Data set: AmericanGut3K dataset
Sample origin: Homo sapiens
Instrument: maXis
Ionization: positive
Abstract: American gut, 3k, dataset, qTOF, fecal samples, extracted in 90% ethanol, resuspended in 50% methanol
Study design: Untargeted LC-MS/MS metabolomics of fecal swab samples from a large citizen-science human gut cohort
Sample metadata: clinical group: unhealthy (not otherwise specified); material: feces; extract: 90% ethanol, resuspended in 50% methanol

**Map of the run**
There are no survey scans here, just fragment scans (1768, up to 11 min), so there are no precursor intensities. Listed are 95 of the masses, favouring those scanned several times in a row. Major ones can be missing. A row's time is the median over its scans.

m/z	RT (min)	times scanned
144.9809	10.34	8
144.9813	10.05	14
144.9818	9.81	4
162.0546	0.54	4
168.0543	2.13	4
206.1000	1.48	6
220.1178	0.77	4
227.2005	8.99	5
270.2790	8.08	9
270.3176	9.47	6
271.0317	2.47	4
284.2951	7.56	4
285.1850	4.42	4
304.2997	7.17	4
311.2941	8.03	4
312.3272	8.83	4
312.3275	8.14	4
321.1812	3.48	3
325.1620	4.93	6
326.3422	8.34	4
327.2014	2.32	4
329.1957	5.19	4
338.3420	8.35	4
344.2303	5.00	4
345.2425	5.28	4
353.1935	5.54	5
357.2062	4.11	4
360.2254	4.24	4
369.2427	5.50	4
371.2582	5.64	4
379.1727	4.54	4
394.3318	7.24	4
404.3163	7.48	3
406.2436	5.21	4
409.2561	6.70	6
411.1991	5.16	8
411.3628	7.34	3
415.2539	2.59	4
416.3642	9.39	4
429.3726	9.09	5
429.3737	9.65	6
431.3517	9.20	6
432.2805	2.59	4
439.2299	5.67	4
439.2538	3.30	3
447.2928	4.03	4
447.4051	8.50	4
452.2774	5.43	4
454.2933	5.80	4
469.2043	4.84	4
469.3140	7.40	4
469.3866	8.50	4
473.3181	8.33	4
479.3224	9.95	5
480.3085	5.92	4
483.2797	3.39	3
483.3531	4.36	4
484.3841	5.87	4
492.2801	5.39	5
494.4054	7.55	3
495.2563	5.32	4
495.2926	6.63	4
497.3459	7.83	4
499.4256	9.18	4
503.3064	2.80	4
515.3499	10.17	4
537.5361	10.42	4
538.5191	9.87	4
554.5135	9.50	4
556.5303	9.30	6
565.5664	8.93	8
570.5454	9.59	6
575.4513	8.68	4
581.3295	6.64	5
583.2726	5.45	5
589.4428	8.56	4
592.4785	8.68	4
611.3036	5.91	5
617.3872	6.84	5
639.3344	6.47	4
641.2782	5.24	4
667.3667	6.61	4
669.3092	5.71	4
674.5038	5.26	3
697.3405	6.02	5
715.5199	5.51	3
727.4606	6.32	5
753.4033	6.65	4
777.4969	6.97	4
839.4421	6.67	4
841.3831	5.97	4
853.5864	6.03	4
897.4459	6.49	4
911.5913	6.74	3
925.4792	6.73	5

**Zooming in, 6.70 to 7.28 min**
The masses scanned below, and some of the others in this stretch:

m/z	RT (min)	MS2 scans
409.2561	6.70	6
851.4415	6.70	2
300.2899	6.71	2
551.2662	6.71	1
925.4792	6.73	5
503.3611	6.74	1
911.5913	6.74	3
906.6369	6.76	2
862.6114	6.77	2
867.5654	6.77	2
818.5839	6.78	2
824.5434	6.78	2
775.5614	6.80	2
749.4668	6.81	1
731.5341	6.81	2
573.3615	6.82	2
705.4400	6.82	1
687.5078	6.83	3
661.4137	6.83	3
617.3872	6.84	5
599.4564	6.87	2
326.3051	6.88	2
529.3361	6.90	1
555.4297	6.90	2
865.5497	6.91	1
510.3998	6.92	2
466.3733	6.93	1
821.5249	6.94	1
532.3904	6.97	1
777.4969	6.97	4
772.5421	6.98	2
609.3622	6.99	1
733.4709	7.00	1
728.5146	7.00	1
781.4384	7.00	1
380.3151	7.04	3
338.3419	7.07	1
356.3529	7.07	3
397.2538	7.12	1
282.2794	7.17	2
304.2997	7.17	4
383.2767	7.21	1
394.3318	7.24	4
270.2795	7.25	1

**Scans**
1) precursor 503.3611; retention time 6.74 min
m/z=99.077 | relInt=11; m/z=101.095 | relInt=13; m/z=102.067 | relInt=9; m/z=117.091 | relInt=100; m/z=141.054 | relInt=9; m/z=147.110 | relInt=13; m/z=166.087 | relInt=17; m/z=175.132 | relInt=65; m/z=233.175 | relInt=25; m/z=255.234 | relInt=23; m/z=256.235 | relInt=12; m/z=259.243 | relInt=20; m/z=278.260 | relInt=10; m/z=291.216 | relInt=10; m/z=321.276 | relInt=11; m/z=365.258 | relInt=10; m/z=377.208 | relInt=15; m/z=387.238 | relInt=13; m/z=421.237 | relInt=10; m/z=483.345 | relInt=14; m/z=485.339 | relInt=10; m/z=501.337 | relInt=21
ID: Fragments with one fitting formula: 141.054 C7H9O3+, 117.091 C6H13O2+, 101.095 C6H13O+. Formula: undetermined. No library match.

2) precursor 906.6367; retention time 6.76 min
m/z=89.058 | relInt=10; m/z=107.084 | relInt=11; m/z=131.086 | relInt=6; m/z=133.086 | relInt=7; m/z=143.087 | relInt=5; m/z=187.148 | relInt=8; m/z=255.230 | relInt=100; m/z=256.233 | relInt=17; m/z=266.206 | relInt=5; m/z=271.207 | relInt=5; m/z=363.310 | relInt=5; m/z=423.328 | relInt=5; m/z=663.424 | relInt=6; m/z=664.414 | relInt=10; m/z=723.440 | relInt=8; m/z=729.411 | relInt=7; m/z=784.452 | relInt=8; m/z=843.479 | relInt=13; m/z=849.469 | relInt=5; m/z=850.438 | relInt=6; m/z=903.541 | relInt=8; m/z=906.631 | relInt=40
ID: [M+NH4]+ of C44H88O17; probably CCCCCCCCCCCCCC(=O)OCCOCCOCCOCCOCCOCCOCCOCCOCCOCCOCCOCCOCCOCCOCCO or a near isomer. Confidence 0.73. Likely class: Fatty Acyls. A better scan would help confirm this.
Peak assignments:
  131.086: C10H11+
  133.086: C6H13O3+
  187.148: C14H19+
  255.230: C16H31O2+
  363.310: C20H43O5+
  906.631: C44H92NO17+ precursor

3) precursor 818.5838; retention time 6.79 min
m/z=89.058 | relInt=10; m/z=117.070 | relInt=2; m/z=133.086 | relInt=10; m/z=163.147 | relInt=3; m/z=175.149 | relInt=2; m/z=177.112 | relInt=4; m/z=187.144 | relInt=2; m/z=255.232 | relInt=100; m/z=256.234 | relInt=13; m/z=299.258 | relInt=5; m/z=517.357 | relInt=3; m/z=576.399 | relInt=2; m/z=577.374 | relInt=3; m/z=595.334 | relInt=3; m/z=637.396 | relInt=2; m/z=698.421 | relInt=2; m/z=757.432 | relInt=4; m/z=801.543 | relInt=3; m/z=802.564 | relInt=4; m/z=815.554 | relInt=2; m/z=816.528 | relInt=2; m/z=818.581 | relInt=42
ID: Ion formula probably C40H84NO15+. A better scan would help confirm this.

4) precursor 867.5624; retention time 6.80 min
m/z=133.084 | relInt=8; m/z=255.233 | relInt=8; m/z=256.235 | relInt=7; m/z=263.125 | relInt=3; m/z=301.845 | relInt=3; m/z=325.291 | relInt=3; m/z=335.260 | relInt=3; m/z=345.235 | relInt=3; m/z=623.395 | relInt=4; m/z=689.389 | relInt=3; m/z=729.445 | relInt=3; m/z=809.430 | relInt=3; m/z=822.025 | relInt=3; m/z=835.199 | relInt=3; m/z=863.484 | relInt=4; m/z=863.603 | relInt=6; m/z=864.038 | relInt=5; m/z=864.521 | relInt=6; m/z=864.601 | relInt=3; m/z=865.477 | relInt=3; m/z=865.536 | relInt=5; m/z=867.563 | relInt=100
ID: Ion formula probably C42H84NaO16+. This ion alone may not settle the call.

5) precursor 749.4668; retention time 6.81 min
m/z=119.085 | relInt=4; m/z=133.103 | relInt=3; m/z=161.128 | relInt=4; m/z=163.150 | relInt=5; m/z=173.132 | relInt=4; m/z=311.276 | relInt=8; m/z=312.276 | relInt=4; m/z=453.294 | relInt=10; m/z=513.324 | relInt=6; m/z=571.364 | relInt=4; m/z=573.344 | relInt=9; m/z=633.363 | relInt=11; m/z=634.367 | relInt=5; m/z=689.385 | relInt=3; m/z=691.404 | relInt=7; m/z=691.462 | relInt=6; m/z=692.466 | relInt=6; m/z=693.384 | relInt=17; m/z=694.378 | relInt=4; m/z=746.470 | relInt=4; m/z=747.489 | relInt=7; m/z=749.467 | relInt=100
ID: Fragments with one fitting formula: 173.132 C13H17+, 161.128 C7H17N2O2+, 119.085 C9H11+. Formula: undetermined. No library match.

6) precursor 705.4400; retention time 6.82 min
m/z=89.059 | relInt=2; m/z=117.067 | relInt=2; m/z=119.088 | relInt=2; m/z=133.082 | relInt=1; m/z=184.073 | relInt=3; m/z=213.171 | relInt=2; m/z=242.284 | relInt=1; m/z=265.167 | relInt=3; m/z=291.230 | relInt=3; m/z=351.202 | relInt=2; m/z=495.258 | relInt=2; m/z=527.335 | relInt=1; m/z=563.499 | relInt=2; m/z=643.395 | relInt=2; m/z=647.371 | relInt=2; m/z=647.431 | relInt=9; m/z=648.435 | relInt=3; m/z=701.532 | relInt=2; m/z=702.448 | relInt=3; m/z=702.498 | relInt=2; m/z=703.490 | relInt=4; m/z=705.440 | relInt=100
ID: Ion formula probably C36H65O13+. A better scan would help confirm this.

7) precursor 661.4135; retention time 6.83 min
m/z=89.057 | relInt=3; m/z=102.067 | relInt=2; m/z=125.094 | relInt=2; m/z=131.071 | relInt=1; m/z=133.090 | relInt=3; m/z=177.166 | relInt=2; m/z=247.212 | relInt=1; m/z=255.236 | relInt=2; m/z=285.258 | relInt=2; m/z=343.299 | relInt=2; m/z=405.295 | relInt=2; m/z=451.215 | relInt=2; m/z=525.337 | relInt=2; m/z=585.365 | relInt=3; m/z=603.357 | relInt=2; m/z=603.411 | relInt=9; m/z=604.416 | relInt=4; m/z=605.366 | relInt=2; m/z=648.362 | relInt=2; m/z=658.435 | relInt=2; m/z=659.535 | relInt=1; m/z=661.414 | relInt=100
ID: Ion formula C32H62NaO12+; adduct and structure open. A better scan would help confirm this.

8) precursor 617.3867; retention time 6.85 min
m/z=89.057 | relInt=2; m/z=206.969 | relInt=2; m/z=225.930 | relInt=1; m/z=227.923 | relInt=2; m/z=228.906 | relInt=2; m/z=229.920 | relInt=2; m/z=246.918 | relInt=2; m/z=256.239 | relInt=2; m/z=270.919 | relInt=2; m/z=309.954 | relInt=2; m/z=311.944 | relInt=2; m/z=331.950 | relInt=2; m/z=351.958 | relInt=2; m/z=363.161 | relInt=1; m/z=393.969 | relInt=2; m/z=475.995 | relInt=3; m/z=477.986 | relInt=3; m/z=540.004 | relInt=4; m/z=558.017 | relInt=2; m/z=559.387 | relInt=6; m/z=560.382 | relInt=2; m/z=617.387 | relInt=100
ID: Ion formula probably C30H58NaO11+. A better scan would help confirm this.

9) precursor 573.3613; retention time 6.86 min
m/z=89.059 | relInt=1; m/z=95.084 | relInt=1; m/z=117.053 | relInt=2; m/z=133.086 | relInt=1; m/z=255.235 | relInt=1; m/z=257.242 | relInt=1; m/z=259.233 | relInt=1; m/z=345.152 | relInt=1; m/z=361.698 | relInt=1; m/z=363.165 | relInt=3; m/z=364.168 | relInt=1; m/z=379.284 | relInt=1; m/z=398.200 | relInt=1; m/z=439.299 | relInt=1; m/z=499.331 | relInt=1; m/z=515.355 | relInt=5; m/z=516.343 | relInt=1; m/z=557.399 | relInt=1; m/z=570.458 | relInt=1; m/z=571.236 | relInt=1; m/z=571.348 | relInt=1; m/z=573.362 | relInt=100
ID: Ion formula C28H54NaO10+; adduct and structure open. A better scan would help confirm this.

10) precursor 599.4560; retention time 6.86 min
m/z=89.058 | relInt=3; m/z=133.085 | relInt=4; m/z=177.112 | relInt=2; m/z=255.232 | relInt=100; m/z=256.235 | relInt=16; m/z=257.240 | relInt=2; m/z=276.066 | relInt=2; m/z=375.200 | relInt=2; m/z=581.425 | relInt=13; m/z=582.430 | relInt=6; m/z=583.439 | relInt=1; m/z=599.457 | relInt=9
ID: Ion formula probably C40H59N2O2+. This spectrum alone may not be enough to confirm it.

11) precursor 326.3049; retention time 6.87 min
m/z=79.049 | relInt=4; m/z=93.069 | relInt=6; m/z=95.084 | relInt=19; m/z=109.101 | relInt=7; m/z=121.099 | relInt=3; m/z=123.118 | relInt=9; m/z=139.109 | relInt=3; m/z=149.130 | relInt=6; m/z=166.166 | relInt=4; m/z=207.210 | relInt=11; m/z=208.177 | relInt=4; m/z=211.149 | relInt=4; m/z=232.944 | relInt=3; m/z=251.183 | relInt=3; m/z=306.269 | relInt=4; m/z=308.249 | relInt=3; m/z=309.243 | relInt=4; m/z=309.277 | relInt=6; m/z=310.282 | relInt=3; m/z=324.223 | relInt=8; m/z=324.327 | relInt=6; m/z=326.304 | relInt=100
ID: Ion formula C20H40NO2+; adduct and structure open.

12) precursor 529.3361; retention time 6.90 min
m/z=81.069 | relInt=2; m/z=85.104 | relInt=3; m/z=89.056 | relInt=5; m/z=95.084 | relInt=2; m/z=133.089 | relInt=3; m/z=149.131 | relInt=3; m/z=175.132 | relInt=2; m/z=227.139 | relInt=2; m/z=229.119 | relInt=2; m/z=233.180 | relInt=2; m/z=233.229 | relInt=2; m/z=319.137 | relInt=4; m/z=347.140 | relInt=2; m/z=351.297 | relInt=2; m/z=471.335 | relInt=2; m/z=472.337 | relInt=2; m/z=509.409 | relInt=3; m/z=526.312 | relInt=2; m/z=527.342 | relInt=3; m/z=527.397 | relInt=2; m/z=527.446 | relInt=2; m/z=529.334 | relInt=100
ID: Ion formula C26H50NaO9+; adduct and structure open. A better scan would help confirm this.

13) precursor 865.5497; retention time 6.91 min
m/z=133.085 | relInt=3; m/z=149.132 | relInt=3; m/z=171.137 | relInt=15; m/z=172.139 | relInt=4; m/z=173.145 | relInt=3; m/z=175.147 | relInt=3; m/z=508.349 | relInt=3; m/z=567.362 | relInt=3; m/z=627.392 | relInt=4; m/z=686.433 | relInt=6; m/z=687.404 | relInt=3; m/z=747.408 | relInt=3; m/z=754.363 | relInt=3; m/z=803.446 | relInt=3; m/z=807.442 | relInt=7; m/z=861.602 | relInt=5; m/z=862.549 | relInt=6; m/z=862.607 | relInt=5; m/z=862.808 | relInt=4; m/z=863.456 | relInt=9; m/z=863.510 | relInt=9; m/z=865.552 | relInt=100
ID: Fragments with one fitting formula: 149.132 C11H17+, 133.085 C6H13O3+. Formula: undetermined. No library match.

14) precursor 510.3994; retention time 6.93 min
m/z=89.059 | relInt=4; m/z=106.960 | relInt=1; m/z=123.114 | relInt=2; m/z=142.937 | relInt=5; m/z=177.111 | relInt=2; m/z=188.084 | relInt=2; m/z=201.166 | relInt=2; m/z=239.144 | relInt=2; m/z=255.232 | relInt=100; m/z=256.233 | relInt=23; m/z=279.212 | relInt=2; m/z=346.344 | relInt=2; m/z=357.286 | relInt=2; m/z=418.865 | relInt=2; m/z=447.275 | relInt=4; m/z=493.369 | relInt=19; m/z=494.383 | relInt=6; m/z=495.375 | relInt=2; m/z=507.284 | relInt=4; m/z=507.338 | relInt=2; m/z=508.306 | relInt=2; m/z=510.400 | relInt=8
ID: Tentatively CCCCCCCCCCCCCC(=O)OCCOCCOCCOCCOCCOCCO or a related isomer (C26H52O8, [M+NH4]+). Confidence 0.57. Likely class: Fatty Acyls.
Peak assignments:
  89.059: C4H9O2+
  255.232: C16H31O2+
  510.400: C26H56NO8+ precursor

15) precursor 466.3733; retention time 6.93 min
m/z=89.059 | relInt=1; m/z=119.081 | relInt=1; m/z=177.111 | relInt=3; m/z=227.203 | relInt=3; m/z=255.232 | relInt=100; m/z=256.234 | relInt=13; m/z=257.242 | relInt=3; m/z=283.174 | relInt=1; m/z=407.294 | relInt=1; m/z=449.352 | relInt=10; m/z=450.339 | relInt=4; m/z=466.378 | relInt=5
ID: Ion formula probably C24H52NO7+. A better scan would help confirm this.

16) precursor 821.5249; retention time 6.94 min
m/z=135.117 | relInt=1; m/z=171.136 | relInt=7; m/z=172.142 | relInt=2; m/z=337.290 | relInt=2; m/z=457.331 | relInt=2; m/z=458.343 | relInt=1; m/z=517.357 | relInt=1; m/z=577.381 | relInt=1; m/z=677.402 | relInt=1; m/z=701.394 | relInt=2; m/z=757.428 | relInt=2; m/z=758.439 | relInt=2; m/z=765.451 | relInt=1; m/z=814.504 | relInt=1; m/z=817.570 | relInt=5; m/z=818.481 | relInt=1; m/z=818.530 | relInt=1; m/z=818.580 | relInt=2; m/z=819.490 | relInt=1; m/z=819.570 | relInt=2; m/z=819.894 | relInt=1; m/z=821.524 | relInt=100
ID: Ion formula probably C40H78NaO15+. A better scan would help confirm this.

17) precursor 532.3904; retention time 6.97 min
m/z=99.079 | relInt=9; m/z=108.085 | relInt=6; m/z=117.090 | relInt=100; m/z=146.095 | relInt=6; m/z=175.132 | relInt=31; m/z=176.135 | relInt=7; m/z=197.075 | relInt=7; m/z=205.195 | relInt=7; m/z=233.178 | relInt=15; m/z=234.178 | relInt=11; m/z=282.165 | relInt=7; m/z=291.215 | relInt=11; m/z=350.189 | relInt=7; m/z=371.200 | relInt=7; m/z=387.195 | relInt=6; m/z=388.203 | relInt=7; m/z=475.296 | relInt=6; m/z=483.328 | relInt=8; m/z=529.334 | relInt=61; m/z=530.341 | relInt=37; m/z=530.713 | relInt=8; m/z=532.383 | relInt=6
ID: Fragments with one fitting formula: 117.090 C6H13O2+. Formula: undetermined. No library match.

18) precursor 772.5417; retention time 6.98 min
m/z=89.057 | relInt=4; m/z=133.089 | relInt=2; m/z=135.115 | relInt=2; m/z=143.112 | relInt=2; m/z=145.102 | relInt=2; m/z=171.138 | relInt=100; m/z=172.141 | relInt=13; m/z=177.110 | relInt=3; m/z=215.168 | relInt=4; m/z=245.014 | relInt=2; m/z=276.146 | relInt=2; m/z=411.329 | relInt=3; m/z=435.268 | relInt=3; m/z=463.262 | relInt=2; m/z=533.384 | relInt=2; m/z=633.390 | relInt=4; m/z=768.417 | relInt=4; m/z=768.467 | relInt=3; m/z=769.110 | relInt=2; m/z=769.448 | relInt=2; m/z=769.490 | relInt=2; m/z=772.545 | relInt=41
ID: Tentatively CCCCCCCC(=O)OCCOCCOCCOCCOCCOCCOCCOCCOCCOCCOCCOC(=O)CCCCCCC or a related isomer (C38H74O14, [M+NH4]+). A better scan would help confirm this. Confidence 0.52.
Peak assignments:
  171.138: C10H19O2+
  772.545: C38H78NO14+ precursor
Chance of each structure for C38H74O14 [M+NH4]+:
  23% CCCCCCCC(=O)OCCOCCOCCOCCOCCOCCOCCOCCOCCOCCOCCOC(=O)CCCCCCC
  19% CCCCCCCCCC(=O)OCCOCCOCCOCCOCCOCCOCCOCCOCCOCCOCCOC(=O)CCCCC
  11% CCCCCCCC(=O)OCCOCCOCCOCCOCCOCCOCCOCCOCCOCCOCCOC(=O)C(CC)CCCC
  4% CCCCC(CC)C(=O)OCCOCCOCCOCCOCCOCCOCCOCCOCCOCCOCCOC(=O)C(CC)CCCC
  43% other

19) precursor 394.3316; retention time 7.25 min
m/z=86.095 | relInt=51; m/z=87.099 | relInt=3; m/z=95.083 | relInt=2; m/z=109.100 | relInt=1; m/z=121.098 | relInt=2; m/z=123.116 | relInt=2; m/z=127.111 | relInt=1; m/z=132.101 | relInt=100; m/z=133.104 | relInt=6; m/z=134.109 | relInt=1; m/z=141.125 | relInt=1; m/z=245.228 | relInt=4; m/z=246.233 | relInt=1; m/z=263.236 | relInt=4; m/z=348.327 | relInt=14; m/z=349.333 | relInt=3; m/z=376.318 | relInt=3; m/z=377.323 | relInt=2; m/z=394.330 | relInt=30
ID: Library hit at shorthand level: FA 18:2 amide of leucine | C24H43NO3 | [M+H]+.
Peak assignments:
  109.100: C8H13+
  123.116: C9H15+
  132.101: C6H14NO2+
  263.236: C18H31O+ (C6H13NO2 lost)
  394.330: C24H44NO3+ precursor

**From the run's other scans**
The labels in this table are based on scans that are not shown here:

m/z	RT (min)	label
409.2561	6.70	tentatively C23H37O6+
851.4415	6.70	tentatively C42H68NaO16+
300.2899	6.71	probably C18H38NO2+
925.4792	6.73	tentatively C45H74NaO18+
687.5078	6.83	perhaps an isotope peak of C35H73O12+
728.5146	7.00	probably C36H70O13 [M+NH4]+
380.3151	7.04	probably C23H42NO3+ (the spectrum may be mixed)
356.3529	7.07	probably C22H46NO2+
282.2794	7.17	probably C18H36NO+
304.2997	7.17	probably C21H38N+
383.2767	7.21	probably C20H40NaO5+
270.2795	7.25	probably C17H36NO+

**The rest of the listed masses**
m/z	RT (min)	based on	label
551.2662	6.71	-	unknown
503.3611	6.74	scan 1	unknown
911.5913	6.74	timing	probably [M+Na]+ of the molecule that gives 906.6369 (C44H88O17), usually a lab contaminant
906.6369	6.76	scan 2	likely CCCCCCCCCCCCCC(=O)OCCOCCOCCOCCOCCOCCOCCOCCOCCOCCOCCOCCOCCOCCOCCO or an isomer, C44H88O17 [M+NH4]+, usually a lab contaminant
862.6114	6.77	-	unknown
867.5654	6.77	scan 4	tentatively C42H84NaO16+
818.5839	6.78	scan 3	tentatively C40H84NO15+
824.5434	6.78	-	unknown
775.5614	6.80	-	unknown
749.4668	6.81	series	likely an ethoxylated polymer, one of a series with steps of C2H4O
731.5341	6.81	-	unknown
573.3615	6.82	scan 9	probably C28H54NaO10+, in a PEG-type series, so probably a contaminant
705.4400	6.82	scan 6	tentatively C36H65O13+, in a PEG-type series, so probably a contaminant
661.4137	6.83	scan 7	probably C32H62NaO12+, in a PEG-type series, so probably a contaminant
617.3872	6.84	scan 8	tentatively C30H58NaO11+, in a PEG-type series, so probably a contaminant
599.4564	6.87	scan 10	tentatively C40H59N2O2+
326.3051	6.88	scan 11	probably C20H40NO2+
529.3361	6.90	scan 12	probably C26H50NaO9+, in a PEG-type series, so probably a contaminant
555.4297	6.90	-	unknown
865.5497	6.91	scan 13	unknown
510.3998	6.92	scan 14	tentatively CCCCCCCCCCCCCC(=O)OCCOCCOCCOCCOCCOCCO or an isomer, C26H52O8 [M+NH4]+, usually a lab contaminant
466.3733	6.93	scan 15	tentatively C24H52NO7+
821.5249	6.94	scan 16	tentatively C40H78NaO15+
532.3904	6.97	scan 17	unknown
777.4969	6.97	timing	probably [M+Na]+ of the molecule that gives 772.5421 (C38H74O14), usually a lab contaminant
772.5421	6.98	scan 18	tentatively CCCCCCCC(=O)OCCOCCOCCOCCOCCOCCOCCOCCOCCOCCOCCOC(=O)CCCCCCC or an isomer, C38H74O14 [M+NH4]+, usually a lab contaminant
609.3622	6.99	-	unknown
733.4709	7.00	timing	probably [M+Na]+ of the molecule that gives 728.5146 (C36H70O13)
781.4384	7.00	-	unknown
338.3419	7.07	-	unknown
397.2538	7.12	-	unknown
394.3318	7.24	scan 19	putatively FA 18:2 amide of leucine, C24H43NO3 [M+H]+

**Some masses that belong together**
- At 6.76 min, 2 masses probably come from one molecule, likely CCCCCCCCCCCCCC(=O)OCCOCCOCCOCCOCCOCCOCCOCCOCCOCCOCCOCCOCCOCCOCCO or an isomer (C44H88O17), usually a lab contaminant: 906.6369 [M+NH4]+ and 911.5913 [M+Na]+.
- At 6.98 min, 2 masses probably come from one molecule, tentatively CCCCCCCC(=O)OCCOCCOCCOCCOCCOCCOCCOCCOCCOCCOCCOC(=O)CCCCCCC or an isomer (C38H74O14), usually a lab contaminant: 772.5421 [M+NH4]+ and 777.4969 [M+Na]+.
- At 7.00 min, 2 masses probably come from one molecule, C36H70O13: 728.5146 [M+NH4]+ and 733.4709 [M+Na]+.